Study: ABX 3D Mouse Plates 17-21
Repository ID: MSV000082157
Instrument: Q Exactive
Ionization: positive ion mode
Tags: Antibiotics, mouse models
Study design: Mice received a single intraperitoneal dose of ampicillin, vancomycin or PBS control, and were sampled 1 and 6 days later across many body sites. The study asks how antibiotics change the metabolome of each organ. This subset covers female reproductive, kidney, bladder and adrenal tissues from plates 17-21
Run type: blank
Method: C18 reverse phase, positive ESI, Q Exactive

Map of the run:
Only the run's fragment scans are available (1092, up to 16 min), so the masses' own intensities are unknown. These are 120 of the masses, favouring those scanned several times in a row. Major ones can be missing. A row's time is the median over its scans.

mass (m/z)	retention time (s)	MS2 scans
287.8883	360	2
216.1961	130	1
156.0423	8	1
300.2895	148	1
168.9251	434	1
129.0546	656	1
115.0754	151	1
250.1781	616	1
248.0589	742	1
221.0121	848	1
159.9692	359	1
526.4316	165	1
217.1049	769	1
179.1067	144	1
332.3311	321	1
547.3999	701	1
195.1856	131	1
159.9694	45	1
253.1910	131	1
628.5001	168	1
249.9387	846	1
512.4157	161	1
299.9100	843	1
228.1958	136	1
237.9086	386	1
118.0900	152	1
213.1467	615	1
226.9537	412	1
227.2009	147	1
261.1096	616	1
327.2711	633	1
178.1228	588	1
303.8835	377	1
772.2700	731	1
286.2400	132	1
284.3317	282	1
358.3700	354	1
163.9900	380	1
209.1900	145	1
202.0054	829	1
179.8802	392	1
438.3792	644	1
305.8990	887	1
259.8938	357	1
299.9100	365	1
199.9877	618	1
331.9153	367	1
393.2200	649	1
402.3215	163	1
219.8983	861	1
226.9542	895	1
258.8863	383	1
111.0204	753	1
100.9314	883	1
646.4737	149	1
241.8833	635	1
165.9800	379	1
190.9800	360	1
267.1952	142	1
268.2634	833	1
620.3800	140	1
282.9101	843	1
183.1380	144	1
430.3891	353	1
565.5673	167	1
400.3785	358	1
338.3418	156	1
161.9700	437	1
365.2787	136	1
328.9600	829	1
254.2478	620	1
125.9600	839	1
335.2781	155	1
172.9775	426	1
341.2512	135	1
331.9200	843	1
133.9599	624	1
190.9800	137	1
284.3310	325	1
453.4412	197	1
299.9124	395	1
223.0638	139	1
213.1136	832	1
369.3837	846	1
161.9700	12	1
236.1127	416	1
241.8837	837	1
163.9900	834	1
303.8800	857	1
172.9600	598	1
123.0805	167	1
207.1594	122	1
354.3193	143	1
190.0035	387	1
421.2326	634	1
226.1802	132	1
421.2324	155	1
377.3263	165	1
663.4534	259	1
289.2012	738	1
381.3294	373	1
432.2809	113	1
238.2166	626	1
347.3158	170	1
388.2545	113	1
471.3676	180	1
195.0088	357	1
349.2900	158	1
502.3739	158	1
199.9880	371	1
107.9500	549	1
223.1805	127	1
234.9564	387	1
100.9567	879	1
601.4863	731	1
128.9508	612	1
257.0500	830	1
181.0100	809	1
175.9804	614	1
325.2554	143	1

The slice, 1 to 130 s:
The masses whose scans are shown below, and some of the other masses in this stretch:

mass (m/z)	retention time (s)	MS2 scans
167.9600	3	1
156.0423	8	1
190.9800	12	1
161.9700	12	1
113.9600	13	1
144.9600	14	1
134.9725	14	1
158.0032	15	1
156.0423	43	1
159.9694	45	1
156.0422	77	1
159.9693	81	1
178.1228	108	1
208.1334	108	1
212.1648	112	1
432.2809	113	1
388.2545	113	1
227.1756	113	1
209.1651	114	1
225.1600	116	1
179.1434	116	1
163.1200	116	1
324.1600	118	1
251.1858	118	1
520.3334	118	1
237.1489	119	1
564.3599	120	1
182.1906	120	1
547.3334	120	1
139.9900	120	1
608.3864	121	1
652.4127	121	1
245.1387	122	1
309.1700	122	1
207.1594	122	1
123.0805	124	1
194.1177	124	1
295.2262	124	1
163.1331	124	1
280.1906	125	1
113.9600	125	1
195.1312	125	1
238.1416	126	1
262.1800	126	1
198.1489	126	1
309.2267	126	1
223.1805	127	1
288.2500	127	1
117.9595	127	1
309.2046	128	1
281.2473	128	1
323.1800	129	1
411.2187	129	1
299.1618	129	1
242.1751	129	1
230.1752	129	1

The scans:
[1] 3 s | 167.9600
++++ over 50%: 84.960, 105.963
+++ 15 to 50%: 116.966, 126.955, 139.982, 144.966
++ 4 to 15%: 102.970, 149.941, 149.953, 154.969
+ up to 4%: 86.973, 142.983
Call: Likely inorganic or metal-containing ion. (p = 0.80)

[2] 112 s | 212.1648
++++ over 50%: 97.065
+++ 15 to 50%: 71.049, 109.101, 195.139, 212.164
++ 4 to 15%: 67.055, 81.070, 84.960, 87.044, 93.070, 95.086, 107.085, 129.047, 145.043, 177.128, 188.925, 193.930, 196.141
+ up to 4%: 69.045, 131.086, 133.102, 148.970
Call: The ion is C12H22NO2+. (p = 1.00).
Annotated peaks:
  67.055 = C5H7+
  71.049 = C4H7O+
  81.070 = C6H9+
  87.044 = C4H7O2+
  93.070 = C7H9+
  95.086 = C7H11+
  97.065 = C6H9O+
  107.085 = C8H11+
  109.101 = C8H13+
  177.128 = C12H17O+
  195.139 = C12H19O2+
  212.164 = C12H22NO2+ (precursor)

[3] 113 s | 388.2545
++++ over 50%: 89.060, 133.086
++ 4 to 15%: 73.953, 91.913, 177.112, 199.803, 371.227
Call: Octaethylene glycol, OCCOCCOCCOCCOCCOCCOCCOCCO or a close isomer (C16H34O9, [M+NH4]+). (p = 0.92). Likely class: Organooxygen compounds.
Chance of each structure for C16H34O9 [M+NH4]+:
  Octaethylene glycol, OCCOCCOCCOCCOCCOCCOCCOCCO, p=0.45
  not listed, p=0.55
Annotated peaks:
  89.060 = C4H9O2+
  133.086 = C6H13O3+
  177.112 = C8H17O4+
  371.227 = C16H35O9+

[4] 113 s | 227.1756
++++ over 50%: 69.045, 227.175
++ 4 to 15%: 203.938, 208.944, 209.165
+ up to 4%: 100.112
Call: The ion is C12H23N2O2+. (p = 0.96).
Annotated peaks:
  69.045 = C3H5N2+
  209.165 = C12H21N2O+
  227.175 = C12H23N2O2+ (precursor)

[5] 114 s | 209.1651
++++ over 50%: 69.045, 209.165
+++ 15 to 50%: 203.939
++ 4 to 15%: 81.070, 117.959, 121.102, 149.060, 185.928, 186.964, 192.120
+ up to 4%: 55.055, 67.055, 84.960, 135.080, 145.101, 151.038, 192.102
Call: C12H21N2O+; most likely C12H20N2O as [M+H]+. No structure assigned. (p = 0.88).
Chance of each structure for C12H20N2O [M+H]+:
  1-imidazol-1-ylnonan-1-one, CCCCCCCCC(=O)n1ccnc1, p=0.40
  3-imidazol-1-yl-4-propan-2-ylcyclohexan-1-ol, CC(C)C1CCC(O)CC1n1ccnc1, p=0.04
  1-cyclohexyl-3-imidazol-1-ylpropan-2-ol, OC(CC1CCCCC1)Cn1ccnc1, p=0.03
  not listed, p=0.53
Annotated peaks:
  69.045 = C3H5N2+
  81.070 = C6H9+
  121.102 = C9H13+
  209.165 = C12H21N2O+ (precursor)

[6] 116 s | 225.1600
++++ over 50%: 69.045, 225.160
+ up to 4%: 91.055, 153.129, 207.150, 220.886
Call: C12H21N2O2+; most likely C12H20N2O2 as [M+H]+. No structure assigned. (p = 0.71).
Annotated peaks:
  69.045 = C3H5N2+
  225.160 = C12H21N2O2+ (precursor)

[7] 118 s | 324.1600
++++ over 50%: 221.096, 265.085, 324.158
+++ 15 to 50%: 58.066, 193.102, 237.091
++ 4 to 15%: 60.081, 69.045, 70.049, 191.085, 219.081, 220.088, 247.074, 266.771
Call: The ion is C20H22NO3+. (p = 1.00).
Annotated peaks:
  58.066 = C3H8N+
  60.081 = C3H10N+
  191.085 = C15H11+
  193.102 = C15H13+
  219.081 = C16H11O+
  220.088 = C16H12O+•
  221.096 = C16H13O+
  237.091 = C16H13O2+
  265.085 = C17H13O3+
  324.158 = C20H22NO3+ (precursor)

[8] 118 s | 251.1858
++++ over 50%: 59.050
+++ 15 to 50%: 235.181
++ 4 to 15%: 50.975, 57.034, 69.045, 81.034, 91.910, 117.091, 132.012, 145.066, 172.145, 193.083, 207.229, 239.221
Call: Tentatively Tetrapropylene glycol, CC(O)COC(C)COC(C)COC(C)CO (C12H26O5, [M+H]+). (p = 0.66). Likely class: Organooxygen compounds.
Chance of each structure for C12H26O5 [M+H]+:
  Tetrapropylene glycol, CC(O)COC(C)COC(C)COC(C)CO, p=0.66
  not listed, p=0.34
Annotated peaks:
  57.034 = C3H5O+
  59.050 = C3H7O+
  81.034 = C5H5O+
  117.091 = C6H13O2+

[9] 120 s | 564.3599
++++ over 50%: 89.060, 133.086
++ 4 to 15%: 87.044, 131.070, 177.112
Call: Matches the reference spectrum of dodecaethylene glycol. Formula C24H50O13, ion [M+NH4]+, structure O(CCOCCO)CCOCCOCCOCCOCCOCCOCCOCCOCCOCCO. Stereochemistry is not determined. Belongs to Organic oxygen compounds / Organooxygen compounds.
Annotated peaks:
  87.044 = C4H7O2+
  89.060 = C4H9O2+ from *CCOCCO
  131.070 = C6H11O3+
  133.086 = C6H13O3+ from *CCOCCOCCO
  177.112 = C8H17O4+ from *CCOCCOCCOCCO

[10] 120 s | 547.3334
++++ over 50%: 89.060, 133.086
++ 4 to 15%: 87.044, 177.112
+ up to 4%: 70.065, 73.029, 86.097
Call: Elutes with scan 9, and the two masses fit one molecule, C24H50O13, as [M+NH4]+ there and [M+H]+ here. [M+H]+ of C24H50O13, probably dodecaethylene glycol, OCCOCCOCCOCCOCCOCCOCCOCCOCCOCCOCCOCCO. (p = 0.83). Likely class: Organooxygen compounds.
Chance of each structure for C24H50O13 [M+H]+:
  dodecaethylene glycol, OCCOCCOCCOCCOCCOCCOCCOCCOCCOCCOCCOCCO, p=0.83
  not listed, p=0.17
Annotated peaks:
  87.044 = C4H7O2+
  89.060 = C4H9O2+ from *CCOCCO
  133.086 = C6H13O3+ from *CCOCCOCCO
  177.112 = C8H17O4+ from *CCOCCOCCOCCO

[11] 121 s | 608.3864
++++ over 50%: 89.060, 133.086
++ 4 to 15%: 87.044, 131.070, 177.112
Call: [M+NH4]+ of C26H54O14. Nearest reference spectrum HO-PEG13-OH, C(CO)OCCOCCOCCOCCOCCOCCOCCOCCOCCOCCOCCOCCO; the fit is partial, so an isomer is as likely.
Annotated peaks:
  87.044 = C4H7O2+
  89.060 = C4H9O2+
  133.086 = C6H13O3+
  177.112 = C8H17O4+

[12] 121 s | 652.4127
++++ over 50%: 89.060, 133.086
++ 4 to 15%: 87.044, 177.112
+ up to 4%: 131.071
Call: C28H58O15, [M+NH4]+: HO-PEG14-OH or an isomer (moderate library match). C(CO)OCCOCCOCCOCCOCCOCCOCCOCCOCCOCCOCCOCCOCCO.
Annotated peaks:
  87.044 = C4H7O2+
  89.060 = C4H9O2+
  131.071 = C6H11O3+
  133.086 = C6H13O3+
  177.112 = C8H17O4+

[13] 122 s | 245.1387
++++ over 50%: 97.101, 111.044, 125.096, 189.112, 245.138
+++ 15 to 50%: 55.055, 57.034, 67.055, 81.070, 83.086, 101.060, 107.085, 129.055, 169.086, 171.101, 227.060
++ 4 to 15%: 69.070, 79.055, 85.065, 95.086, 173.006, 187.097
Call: The ion is C12H21O5+. (p = 1.00).
Annotated peaks:
  55.055 = C4H7+
  57.034 = C3H5O+
  67.055 = C5H7+
  69.070 = C5H9+
  79.055 = C6H7+
  81.070 = C6H9+
  83.086 = C6H11+
  85.065 = C5H9O+
  95.086 = C7H11+
  97.101 = C7H13+
  101.060 = C5H9O2+
  107.085 = C8H11+
  111.044 = C6H7O2+
  125.096 = C8H13O+
  129.055 = C6H9O3+
  169.086 = C9H13O3+
  171.101 = C9H15O3+
  187.097 = C9H15O4+
  189.112 = C9H17O4+
  245.138 = C12H21O5+ (precursor)

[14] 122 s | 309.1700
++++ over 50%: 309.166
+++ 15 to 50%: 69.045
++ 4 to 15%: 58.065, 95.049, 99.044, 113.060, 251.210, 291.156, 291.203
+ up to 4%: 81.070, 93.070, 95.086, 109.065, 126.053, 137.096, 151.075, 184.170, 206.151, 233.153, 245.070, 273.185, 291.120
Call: No confident formula. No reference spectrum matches.

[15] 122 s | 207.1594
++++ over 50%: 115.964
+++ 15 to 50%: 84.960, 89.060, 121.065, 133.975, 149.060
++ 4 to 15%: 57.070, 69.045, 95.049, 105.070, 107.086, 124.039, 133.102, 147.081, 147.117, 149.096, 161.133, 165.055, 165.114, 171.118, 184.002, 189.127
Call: Best ion formula, uncertain: C10H23O4+. The call may need more than this one scan. Much of the strong signal is not assigned to this ion.

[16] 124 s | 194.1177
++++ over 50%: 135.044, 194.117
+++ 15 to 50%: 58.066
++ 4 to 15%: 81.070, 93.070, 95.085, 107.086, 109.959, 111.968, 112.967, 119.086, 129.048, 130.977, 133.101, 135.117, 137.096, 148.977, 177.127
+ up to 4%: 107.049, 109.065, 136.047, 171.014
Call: The ion is C11H16NO2+. (p = 1.00).
Annotated peaks:
  58.066 = C3H8N+
  81.070 = C6H9+
  93.070 = C7H9+
  95.085 = C7H11+
  107.049 = C7H7O+
  107.086 = C8H11+
  109.065 = C7H9O+
  119.086 = C9H11+
  133.101 = C10H13+
  135.044 = C8H7O2+
  135.117 = C10H15+
  137.096 = C9H13O+
  194.117 = C11H16NO2+ (precursor)

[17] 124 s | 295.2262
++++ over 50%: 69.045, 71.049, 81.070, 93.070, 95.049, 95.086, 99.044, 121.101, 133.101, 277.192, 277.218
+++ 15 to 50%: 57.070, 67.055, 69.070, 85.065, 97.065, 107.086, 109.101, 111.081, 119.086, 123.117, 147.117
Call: C18H31O3+; most likely C18H30O3 as [M+H]+. No structure assigned. (p = 0.85).
Annotated peaks:
  57.070 = C4H9+
  67.055 = C5H7+
  69.070 = C5H9+
  71.049 = C4H7O+
  81.070 = C6H9+
  85.065 = C5H9O+
  93.070 = C7H9+
  95.049 = C6H7O+
  95.086 = C7H11+
  97.065 = C6H9O+
  99.044 = C5H7O2+
  107.086 = C8H11+
  109.101 = C8H13+
  111.081 = C7H11O+
  119.086 = C9H11+
  121.101 = C9H13+
  123.117 = C9H15+
  133.101 = C10H13+
  147.117 = C11H15+
  277.218 = C18H29O2+

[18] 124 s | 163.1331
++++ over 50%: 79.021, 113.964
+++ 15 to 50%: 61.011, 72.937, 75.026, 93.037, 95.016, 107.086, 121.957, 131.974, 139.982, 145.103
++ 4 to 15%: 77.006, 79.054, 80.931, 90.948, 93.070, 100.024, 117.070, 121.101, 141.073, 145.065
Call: Best ion formula, uncertain: C8H19O3+. The call may need more than this one scan. Much of the strong signal is not assigned to this ion.

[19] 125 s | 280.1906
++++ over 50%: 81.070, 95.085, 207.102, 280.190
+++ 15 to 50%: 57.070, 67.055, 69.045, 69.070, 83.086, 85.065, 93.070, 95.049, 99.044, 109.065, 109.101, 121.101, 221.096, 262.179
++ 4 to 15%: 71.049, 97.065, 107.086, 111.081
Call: The ion is C16H26NO3+. (p = 1.00).
Annotated peaks:
  57.070 = C4H9+
  67.055 = C5H7+
  69.070 = C5H9+
  71.049 = C4H7O+
  81.070 = C6H9+
  83.086 = C6H11+
  85.065 = C5H9O+
  93.070 = C7H9+
  95.049 = C6H7O+
  95.085 = C7H11+
  97.065 = C6H9O+
  99.044 = C5H7O2+
  107.086 = C8H11+
  109.065 = C7H9O+
  109.101 = C8H13+
  111.081 = C7H11O+
  121.101 = C9H13+
  207.102 = C12H15O3+
  262.179 = C16H24NO2+
  280.190 = C16H26NO3+ (precursor)

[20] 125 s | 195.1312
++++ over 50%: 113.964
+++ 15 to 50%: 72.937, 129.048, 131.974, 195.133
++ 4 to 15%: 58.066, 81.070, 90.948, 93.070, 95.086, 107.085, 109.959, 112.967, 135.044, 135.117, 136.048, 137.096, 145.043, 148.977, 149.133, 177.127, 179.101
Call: No confident formula. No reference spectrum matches.

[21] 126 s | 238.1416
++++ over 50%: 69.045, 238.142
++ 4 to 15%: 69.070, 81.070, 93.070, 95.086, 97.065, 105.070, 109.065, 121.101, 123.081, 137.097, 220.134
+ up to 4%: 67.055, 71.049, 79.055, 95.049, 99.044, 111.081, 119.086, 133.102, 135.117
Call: No confident formula. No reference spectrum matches.

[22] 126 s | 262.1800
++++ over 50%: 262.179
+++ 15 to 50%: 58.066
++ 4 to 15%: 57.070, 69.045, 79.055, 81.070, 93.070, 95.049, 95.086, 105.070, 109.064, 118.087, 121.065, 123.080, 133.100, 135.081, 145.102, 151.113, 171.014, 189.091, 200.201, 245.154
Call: The ion is C16H24NO2+. (p = 0.98).
Annotated peaks:
  57.070 = C4H9+
  79.055 = C6H7+
  81.070 = C6H9+
  93.070 = C7H9+
  95.049 = C6H7O+
  95.086 = C7H11+
  105.070 = C8H9+
  109.064 = C7H9O+
  121.065 = C8H9O+
  123.080 = C8H11O+
  133.100 = C10H13+
  135.081 = C9H11O+
  145.102 = C11H13+
  151.113 = C10H15O+
  189.091 = C12H13O2+
  245.154 = C16H21O2+
  262.179 = C16H24NO2+ (precursor)

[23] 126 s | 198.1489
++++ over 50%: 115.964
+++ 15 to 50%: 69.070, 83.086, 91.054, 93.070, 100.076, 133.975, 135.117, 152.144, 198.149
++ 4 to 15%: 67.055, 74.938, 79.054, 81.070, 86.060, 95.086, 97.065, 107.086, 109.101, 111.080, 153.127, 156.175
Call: Best ion formula, uncertain: C11H20NO2+. The call may need more than this one scan. (p = 0.80).
Annotated peaks:
  67.055 = C5H7+
  69.070 = C5H9+
  79.054 = C6H7+
  81.070 = C6H9+
  83.086 = C6H11+
  86.060 = C4H8NO+
  91.054 = C7H7+
  93.070 = C7H9+
  95.086 = C7H11+
  97.065 = C6H9O+
  100.076 = C5H10NO+
  107.086 = C8H11+
  109.101 = C8H13+
  111.080 = C7H11O+
  135.117 = C10H15+
  152.144 = C10H18N+
  153.127 = C10H17O+
  198.149 = C11H20NO2+ (precursor)

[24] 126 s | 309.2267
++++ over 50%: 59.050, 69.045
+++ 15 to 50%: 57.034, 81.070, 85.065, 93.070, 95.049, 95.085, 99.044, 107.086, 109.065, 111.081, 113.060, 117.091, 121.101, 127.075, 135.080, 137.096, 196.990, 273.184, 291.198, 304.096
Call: No confident formula. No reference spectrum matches.

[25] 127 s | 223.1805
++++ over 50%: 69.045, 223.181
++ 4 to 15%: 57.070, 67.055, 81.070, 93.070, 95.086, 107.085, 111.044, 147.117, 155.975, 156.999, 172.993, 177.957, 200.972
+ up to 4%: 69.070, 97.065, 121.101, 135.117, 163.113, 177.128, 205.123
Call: C13H23N2O+; most likely C13H22N2O as [M+H]+. No structure assigned. (p = 0.80).
Annotated peaks:
  57.070 = C4H9+
  67.055 = C5H7+
  69.045 = C3H5N2+
  69.070 = C5H9+
  81.070 = C6H9+
  93.070 = C7H9+
  95.086 = C7H11+
  107.085 = C8H11+
  121.101 = C9H13+
  147.117 = C11H15+
  177.128 = C12H17O+
  223.181 = C13H23N2O+ (precursor)

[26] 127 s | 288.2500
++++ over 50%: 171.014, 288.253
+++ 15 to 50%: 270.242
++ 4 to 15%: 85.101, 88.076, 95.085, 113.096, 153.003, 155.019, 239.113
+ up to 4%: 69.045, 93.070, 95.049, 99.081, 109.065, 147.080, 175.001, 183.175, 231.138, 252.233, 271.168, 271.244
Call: No confident formula. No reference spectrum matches.

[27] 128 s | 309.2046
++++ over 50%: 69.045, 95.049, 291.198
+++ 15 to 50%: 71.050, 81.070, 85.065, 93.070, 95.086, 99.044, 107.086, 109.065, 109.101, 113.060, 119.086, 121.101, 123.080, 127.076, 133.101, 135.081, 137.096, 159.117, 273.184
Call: Mass differences fit 2 H2O to 273.184. No confident formula. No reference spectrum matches.

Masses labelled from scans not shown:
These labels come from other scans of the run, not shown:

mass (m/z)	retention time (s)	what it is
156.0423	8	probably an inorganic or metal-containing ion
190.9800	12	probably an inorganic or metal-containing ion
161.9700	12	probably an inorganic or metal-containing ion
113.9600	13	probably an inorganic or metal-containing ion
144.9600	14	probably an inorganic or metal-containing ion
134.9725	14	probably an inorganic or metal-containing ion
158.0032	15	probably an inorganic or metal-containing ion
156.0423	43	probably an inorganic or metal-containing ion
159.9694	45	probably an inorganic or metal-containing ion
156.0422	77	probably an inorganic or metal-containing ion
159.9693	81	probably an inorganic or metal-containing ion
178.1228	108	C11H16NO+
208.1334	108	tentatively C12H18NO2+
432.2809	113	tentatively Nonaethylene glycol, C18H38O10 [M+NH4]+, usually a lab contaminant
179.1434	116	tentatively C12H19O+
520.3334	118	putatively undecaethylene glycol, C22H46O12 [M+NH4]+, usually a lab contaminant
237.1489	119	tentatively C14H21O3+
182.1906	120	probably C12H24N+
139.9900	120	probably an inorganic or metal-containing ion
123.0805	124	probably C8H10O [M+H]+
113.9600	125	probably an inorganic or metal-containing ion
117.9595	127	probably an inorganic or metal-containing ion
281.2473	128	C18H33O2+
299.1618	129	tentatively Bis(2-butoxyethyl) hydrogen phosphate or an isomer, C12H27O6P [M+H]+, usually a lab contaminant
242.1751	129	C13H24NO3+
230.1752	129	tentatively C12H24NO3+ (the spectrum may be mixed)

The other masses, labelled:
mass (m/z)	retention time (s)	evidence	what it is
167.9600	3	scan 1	probably an inorganic or metal-containing ion
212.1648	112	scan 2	C12H22NO2+
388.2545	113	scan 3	Octaethylene glycol or an isomer, C16H34O9 [M+NH4]+, usually a lab contaminant
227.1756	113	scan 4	C12H23N2O2+
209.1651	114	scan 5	probably C12H20N2O [M+H]+
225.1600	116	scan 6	probably C12H20N2O2 [M+H]+
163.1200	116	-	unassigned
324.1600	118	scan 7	C20H22NO3+
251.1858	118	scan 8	tentatively Tetrapropylene glycol, C12H26O5 [M+H]+, usually a lab contaminant
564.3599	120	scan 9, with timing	probably [M+NH4]+ of the molecule that gives 547.3334 (likely dodecaethylene glycol), usually a lab contaminant
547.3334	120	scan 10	likely dodecaethylene glycol, C24H50O13 [M+H]+, usually a lab contaminant
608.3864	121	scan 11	tentatively HO-PEG13-OH or an isomer, C26H54O14 [M+NH4]+, usually a lab contaminant
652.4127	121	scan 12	tentatively HO-PEG14-OH or an isomer, C28H58O15 [M+NH4]+, usually a lab contaminant
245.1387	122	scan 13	C12H21O5+
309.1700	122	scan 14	unassigned
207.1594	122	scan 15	tentatively C10H23O4+ (the spectrum may be mixed)
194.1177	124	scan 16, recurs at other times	C11H16NO2+ (perhaps background, or a peak's tail)
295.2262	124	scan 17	probably C18H30O3 [M+H]+
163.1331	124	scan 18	tentatively C8H19O3+ (the spectrum may be mixed)
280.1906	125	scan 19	C16H26NO3+
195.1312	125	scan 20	unassigned
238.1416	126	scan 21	unassigned
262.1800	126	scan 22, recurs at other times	C16H24NO2+ (perhaps background, or a peak's tail)
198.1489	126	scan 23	tentatively C11H20NO2+
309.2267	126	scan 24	unassigned
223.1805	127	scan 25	probably C13H22N2O [M+H]+
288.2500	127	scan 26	unassigned
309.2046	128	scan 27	unassigned
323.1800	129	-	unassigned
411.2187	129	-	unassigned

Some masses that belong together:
- At 120 s, 2 masses probably come from one molecule, likely dodecaethylene glycol (C24H50O13), usually a lab contaminant: 547.3334 [M+H]+ and 564.3599 [M+NH4]+.